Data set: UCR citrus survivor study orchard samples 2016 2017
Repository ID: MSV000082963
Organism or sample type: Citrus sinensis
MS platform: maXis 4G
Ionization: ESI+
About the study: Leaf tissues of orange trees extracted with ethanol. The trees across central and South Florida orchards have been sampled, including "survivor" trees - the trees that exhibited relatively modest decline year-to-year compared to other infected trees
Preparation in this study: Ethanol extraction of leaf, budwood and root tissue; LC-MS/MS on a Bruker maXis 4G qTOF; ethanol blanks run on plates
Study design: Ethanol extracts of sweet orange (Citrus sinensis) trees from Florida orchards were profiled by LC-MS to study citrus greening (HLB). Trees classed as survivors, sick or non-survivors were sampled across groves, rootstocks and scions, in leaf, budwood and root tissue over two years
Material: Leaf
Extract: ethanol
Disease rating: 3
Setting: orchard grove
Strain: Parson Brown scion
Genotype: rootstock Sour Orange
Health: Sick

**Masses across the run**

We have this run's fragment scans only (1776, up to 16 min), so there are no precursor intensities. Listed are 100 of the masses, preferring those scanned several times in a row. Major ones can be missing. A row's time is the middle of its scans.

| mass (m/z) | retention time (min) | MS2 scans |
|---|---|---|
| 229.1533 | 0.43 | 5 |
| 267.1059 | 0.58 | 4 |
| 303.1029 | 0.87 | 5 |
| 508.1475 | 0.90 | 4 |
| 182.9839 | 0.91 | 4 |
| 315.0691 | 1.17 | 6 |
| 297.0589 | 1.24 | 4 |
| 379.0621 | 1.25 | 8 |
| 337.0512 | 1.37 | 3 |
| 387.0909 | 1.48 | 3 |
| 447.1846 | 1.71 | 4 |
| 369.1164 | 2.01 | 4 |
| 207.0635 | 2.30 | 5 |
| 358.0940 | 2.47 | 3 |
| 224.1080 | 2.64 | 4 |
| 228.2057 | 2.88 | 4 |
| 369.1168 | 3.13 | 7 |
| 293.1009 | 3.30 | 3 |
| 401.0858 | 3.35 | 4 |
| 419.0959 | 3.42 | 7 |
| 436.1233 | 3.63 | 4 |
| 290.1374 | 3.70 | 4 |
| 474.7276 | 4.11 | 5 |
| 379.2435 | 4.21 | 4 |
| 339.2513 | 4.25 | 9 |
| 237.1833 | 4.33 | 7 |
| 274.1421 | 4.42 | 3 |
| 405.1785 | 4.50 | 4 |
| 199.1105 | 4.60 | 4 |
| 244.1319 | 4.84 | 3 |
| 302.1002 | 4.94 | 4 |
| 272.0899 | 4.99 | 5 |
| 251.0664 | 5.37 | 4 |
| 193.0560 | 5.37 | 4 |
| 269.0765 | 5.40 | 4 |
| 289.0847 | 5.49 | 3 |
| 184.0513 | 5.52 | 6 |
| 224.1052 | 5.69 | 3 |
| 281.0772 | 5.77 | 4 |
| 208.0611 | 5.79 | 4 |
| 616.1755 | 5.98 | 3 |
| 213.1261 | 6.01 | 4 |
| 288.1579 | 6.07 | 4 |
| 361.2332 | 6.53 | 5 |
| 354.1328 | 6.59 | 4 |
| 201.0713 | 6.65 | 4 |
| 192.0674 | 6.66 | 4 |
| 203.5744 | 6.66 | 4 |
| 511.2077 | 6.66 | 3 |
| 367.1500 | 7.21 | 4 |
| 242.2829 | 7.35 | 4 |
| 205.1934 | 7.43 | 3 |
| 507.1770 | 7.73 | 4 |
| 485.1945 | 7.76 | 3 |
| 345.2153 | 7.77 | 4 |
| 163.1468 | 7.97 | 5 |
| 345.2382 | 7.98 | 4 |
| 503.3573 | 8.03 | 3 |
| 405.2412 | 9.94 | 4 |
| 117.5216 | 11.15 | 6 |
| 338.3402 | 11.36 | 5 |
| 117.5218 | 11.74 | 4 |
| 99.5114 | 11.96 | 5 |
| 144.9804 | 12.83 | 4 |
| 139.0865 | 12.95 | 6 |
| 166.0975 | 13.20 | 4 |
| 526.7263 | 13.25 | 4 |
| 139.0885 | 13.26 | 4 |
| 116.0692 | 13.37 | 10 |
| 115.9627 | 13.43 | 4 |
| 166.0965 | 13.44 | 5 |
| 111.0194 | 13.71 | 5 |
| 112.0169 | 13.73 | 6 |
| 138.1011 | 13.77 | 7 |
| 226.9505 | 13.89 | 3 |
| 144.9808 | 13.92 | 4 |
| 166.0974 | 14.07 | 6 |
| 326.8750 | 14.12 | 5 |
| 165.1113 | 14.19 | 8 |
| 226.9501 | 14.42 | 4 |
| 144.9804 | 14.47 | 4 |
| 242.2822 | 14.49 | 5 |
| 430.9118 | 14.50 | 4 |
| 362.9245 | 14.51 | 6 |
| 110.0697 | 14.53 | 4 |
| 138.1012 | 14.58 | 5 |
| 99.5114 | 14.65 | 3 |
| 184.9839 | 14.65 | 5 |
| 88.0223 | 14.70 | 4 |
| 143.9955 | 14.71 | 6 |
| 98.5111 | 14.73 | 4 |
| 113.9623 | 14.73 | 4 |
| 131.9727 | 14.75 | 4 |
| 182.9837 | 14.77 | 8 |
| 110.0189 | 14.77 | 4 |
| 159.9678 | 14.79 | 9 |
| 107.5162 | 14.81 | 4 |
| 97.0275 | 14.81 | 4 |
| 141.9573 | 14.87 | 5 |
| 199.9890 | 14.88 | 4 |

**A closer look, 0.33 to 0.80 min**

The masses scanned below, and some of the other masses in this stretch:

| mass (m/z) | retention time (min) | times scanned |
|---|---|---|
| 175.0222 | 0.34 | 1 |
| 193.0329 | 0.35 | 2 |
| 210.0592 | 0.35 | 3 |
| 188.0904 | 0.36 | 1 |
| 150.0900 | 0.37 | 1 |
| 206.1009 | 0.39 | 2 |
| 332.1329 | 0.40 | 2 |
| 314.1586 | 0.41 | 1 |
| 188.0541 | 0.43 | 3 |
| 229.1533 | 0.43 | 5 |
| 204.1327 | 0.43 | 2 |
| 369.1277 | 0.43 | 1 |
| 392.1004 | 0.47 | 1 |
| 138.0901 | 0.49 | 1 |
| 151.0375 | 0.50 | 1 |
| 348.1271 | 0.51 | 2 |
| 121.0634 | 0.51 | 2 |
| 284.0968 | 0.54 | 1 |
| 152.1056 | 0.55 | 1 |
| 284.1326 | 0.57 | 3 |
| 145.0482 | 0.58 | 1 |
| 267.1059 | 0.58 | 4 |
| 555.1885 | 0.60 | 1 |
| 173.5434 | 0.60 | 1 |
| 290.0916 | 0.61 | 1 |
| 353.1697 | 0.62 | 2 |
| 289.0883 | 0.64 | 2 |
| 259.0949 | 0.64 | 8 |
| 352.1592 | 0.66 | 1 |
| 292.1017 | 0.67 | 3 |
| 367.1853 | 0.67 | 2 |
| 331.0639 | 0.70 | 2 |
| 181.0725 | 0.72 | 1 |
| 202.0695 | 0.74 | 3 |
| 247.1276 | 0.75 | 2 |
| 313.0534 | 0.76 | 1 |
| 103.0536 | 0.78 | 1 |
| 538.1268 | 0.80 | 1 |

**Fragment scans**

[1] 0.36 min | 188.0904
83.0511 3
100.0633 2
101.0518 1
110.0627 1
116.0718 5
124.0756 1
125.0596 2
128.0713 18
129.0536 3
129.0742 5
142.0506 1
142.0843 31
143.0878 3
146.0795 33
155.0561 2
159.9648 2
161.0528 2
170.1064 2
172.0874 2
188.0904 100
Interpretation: C8H14NO4+; most likely C8H13NO4 as [M+H]+. No structure assigned.

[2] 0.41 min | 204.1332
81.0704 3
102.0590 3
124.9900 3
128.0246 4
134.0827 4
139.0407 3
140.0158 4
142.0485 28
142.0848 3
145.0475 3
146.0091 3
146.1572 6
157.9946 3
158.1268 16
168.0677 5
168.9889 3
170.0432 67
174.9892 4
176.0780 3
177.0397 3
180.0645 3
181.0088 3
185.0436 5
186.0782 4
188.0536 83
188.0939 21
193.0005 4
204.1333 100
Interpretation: Best ion formula, uncertain: C8H18N3O3+. This spectrum alone may not be enough to confirm it. Some main peaks are unassigned, so the spectrum may be mixed.

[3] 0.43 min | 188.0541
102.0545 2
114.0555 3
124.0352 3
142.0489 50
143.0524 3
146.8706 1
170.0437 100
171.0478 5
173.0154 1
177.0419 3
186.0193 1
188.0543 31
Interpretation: Composition C7H10NO5+; not identified further. Likely class: Carboxylic acids and derivatives.

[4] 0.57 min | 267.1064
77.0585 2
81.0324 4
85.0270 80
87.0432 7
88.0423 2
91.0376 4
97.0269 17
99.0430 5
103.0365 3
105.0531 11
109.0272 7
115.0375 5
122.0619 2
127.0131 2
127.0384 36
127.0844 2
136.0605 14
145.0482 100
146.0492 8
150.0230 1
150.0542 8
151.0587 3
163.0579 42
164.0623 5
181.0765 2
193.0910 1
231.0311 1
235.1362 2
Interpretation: Best ion formula, uncertain: C10H19O8+.

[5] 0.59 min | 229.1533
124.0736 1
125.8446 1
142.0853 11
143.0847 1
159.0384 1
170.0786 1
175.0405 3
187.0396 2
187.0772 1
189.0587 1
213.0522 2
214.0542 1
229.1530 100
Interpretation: Best ion formula, uncertain: C11H21N2O3+.

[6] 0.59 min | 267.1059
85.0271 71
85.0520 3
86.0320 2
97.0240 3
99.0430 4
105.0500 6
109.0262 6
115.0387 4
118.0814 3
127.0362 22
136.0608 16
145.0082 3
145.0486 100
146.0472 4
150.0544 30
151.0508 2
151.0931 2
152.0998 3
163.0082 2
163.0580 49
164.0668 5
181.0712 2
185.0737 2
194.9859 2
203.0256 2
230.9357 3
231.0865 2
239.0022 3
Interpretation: Composition C10H19O8+; not identified further. This scan alone may not settle the call.

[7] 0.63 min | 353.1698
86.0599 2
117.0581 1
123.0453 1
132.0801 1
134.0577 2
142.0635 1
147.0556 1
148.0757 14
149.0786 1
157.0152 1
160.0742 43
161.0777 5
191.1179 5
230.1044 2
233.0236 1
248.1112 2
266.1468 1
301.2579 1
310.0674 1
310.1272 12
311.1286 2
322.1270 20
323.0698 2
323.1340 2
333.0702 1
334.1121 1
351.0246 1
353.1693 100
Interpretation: Tentatively CNCCc1c[nH]c2ccc(OC3OC(CO)C(O)C(O)C3O)cc12 or a related isomer (C17H24N2O6, [M+H]+). Likely class: Organooxygen compounds.

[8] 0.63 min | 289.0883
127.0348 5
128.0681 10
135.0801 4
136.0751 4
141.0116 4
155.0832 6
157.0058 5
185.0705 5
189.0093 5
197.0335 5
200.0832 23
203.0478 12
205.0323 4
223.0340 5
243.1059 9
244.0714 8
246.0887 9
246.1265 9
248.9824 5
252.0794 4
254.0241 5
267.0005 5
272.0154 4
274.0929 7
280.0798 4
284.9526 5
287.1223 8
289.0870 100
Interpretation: Composition C10H18NaO8+; not identified further. This scan alone may not settle the call.

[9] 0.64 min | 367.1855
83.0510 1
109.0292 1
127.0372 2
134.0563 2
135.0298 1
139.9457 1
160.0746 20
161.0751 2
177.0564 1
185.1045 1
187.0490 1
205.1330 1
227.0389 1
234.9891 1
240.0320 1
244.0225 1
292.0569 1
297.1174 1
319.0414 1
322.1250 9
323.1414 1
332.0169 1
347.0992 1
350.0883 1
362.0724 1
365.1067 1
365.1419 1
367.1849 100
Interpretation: C18H27N2O6+; most likely C18H26N2O6 as [M+H]+. No structure assigned. This scan alone may not settle the call.
Possible structures for C18H26N2O6 [M+H]+ (probability): CN(C)CCc1c[nH]c2ccc(OC3OC(CO)C(O)C(O)C3O)cc12, p=48%; CN(C)CCc1c[nH]c2cc(OC3OC(CO)C(O)C(O)C3O)ccc12, p=17%; something else, p=35%

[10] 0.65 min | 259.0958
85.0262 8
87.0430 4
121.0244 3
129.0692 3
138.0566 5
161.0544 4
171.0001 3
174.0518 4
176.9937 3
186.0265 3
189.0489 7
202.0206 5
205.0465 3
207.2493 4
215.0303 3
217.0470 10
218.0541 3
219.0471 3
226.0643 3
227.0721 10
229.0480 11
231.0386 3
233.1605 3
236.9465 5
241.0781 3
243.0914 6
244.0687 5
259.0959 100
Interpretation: Small ions: 129.0692 C10H9+, 87.0430 C4H7O2+.

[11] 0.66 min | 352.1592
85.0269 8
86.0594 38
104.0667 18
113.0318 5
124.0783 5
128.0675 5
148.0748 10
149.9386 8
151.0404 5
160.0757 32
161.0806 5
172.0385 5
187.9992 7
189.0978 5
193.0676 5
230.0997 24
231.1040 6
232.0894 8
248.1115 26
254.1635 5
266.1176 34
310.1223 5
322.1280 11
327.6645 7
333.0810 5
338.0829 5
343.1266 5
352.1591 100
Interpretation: Small ions: 86.0594 C4H8NO+, 85.0269 C4H5O2+.

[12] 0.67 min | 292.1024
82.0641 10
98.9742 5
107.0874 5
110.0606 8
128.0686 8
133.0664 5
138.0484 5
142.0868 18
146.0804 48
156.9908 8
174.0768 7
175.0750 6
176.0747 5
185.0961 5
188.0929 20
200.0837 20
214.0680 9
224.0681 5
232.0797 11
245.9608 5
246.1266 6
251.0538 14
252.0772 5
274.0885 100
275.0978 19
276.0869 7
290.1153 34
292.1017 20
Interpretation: Best ion formula, uncertain: C11H18NO8+. This scan alone may not settle the call.
Possible structures (probability): 5-N-Acetyl-2-deoxy-2,3-didehydro-neuraminic acid, CC(=O)NC1C(O)C=C(C(=O)O)OC1C(O)C(O)CO as [M+H]+, p=23%; N-acetylneuraminate, CC(=O)NC1C(O)CC(O)(C(=O)O)OC1C(O)C(O)CO as [M+H-H2O]+, p=12%; N-acetyl-2,7-anhydro-alpha-neuraminic acid, CC(=O)NC1C(O)CC2(C(=O)O)OC(C(O)CO)C1O2 as [M+H]+, p=4%; something else, p=61%

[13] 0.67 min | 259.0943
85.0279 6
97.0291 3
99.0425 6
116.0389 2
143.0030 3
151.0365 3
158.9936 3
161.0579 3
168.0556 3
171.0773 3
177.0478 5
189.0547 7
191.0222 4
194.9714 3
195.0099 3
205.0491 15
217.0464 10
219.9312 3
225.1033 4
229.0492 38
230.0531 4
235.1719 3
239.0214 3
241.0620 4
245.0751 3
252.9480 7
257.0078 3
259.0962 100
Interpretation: Losses from the precursor: C3H6 to 217.0464. Small ions: 85.0279 C4H5O2+.

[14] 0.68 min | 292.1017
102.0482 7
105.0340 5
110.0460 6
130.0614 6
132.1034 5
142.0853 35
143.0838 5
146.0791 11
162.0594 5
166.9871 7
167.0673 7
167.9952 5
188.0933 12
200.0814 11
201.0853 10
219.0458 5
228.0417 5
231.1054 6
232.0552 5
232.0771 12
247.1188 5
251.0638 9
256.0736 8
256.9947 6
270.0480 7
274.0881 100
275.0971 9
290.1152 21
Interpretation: Best ion formula, uncertain: C11H18NO8+.
Possible structures (probability): 5-N-Acetyl-2-deoxy-2,3-didehydro-neuraminic acid, CC(=O)NC1C(O)C=C(C(=O)O)OC1C(O)C(O)CO as [M+H]+, p=29%; N-acetylneuraminate, CC(=O)NC1C(O)CC(O)(C(=O)O)OC1C(O)C(O)CO as [M+H-H2O]+, p=4%; something else, p=67%

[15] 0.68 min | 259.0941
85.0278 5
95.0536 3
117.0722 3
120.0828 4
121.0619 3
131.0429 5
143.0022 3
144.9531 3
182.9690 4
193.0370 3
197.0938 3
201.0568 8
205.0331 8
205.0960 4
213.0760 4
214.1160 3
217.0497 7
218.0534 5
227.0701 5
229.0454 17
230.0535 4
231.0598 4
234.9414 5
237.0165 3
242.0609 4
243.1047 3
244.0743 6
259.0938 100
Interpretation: Small ions: 85.0278 C4H5O2+.

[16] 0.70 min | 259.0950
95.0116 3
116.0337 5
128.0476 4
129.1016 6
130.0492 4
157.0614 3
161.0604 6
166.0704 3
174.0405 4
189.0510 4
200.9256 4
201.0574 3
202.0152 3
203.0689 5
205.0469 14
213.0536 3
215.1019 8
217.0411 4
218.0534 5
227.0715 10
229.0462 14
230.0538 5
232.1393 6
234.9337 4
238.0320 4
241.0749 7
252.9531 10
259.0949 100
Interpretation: Losses from the precursor: C2H6O to 213.0536. Small ions: 129.1016 C6H13N2O+, 128.0476 C9H6N+, 95.0116 C5H3O2+.

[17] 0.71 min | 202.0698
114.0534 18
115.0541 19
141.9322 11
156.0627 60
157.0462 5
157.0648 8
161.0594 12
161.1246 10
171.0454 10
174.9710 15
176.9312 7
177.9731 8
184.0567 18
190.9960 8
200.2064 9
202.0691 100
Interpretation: Composition C8H12NO5+; not identified further. This scan alone may not settle the call.

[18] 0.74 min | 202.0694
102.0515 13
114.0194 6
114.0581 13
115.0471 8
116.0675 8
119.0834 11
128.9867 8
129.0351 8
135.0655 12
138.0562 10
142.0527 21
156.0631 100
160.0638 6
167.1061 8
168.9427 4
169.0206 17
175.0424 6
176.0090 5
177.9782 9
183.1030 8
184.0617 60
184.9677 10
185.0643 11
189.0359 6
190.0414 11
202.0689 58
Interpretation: Composition C8H12NO5+; not identified further. This scan alone may not settle the call.

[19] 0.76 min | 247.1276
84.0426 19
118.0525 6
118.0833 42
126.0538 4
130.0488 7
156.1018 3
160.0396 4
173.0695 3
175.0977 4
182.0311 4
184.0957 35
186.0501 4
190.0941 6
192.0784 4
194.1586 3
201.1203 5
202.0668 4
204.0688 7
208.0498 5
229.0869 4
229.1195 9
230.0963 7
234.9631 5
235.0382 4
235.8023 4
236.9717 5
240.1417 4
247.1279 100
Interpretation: C10H19N2O5+; most likely C10H18N2O5 as [M+H]+. No structure assigned.

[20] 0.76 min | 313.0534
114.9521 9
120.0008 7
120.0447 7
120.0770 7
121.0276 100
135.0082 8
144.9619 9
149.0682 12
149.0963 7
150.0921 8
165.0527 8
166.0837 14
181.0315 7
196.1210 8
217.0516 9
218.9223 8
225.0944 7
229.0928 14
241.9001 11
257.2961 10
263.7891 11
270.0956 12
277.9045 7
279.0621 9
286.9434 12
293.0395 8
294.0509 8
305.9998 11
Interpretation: Best ion formula, uncertain: C13H13O9+.

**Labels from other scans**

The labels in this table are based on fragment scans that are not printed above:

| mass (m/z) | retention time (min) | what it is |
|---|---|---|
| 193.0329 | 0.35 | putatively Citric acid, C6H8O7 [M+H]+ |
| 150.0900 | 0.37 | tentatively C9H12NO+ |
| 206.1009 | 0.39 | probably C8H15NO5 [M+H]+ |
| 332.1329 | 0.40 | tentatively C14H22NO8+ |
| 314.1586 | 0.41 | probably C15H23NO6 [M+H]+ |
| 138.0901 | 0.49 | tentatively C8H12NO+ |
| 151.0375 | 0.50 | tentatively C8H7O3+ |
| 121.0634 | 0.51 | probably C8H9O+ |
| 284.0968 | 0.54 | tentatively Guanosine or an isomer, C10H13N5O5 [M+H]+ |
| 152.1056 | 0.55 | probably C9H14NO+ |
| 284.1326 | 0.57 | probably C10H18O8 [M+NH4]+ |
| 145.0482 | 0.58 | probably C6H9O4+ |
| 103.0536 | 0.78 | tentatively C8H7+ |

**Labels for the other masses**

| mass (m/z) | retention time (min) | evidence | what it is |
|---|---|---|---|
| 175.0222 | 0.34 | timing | probably [M+H-H2O]+ of the molecule that gives 193.0329 (putatively Citric acid) |
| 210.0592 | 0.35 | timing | probably [M+NH4]+ of the molecule that gives 193.0329 (putatively Citric acid) |
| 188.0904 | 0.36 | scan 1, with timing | probably [M+H-H2O]+ of the molecule that gives 206.1009 (C8H15NO5) |
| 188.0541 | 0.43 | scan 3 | C7H10NO5+ |
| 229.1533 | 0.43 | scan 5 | tentatively C11H21N2O3+ |
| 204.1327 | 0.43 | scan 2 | tentatively C8H18N3O3+ (the spectrum may be mixed) |
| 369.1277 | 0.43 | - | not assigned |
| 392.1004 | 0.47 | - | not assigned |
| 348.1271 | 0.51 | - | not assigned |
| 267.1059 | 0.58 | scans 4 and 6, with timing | probably [M+H]+ of the molecule that gives 284.1326 (C10H18O8) |
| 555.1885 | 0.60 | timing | probably [2M+Na]+ of the molecule that gives 284.1326 (C10H18O8) |
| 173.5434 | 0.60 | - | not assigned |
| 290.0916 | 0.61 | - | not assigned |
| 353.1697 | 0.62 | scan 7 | tentatively CNCCc1c[nH]c2ccc(OC3OC(CO)C(O)C(O)C3O)cc12 or an isomer, C17H24N2O6 [M+H]+ |
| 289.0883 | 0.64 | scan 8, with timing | probably [M+Na]+ of the molecule that gives 284.1326 (C10H18O8) |
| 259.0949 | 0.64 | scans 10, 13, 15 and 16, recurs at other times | not assigned (perhaps background, or a peak's tail) |
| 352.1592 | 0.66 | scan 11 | not assigned |
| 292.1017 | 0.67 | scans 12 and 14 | tentatively C11H18NO8+ |
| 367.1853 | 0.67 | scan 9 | probably C18H26N2O6 [M+H]+ |
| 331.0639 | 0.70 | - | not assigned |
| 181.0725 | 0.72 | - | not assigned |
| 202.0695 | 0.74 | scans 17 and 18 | probably C8H12NO5+ |
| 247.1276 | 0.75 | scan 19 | probably C10H18N2O5 [M+H]+ |
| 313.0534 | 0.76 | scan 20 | tentatively C13H13O9+ |
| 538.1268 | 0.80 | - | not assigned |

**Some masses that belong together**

- At 0.35 min, 3 masses probably come from one molecule, putatively Citric acid (C6H8O7): 193.0329 [M+H]+, 210.0592 [M+NH4]+ and 175.0222 [M+H-H2O]+.
- At 0.39 min, 2 masses probably come from one molecule, C8H15NO5: 206.1009 [M+H]+ and 188.0904 [M+H-H2O]+.
- At 0.57 min, 4 masses probably come from one molecule, C10H18O8: 284.1326 [M+NH4]+, 267.1059 [M+H]+, 289.0883 [M+Na]+ and 555.1885 [2M+Na]+.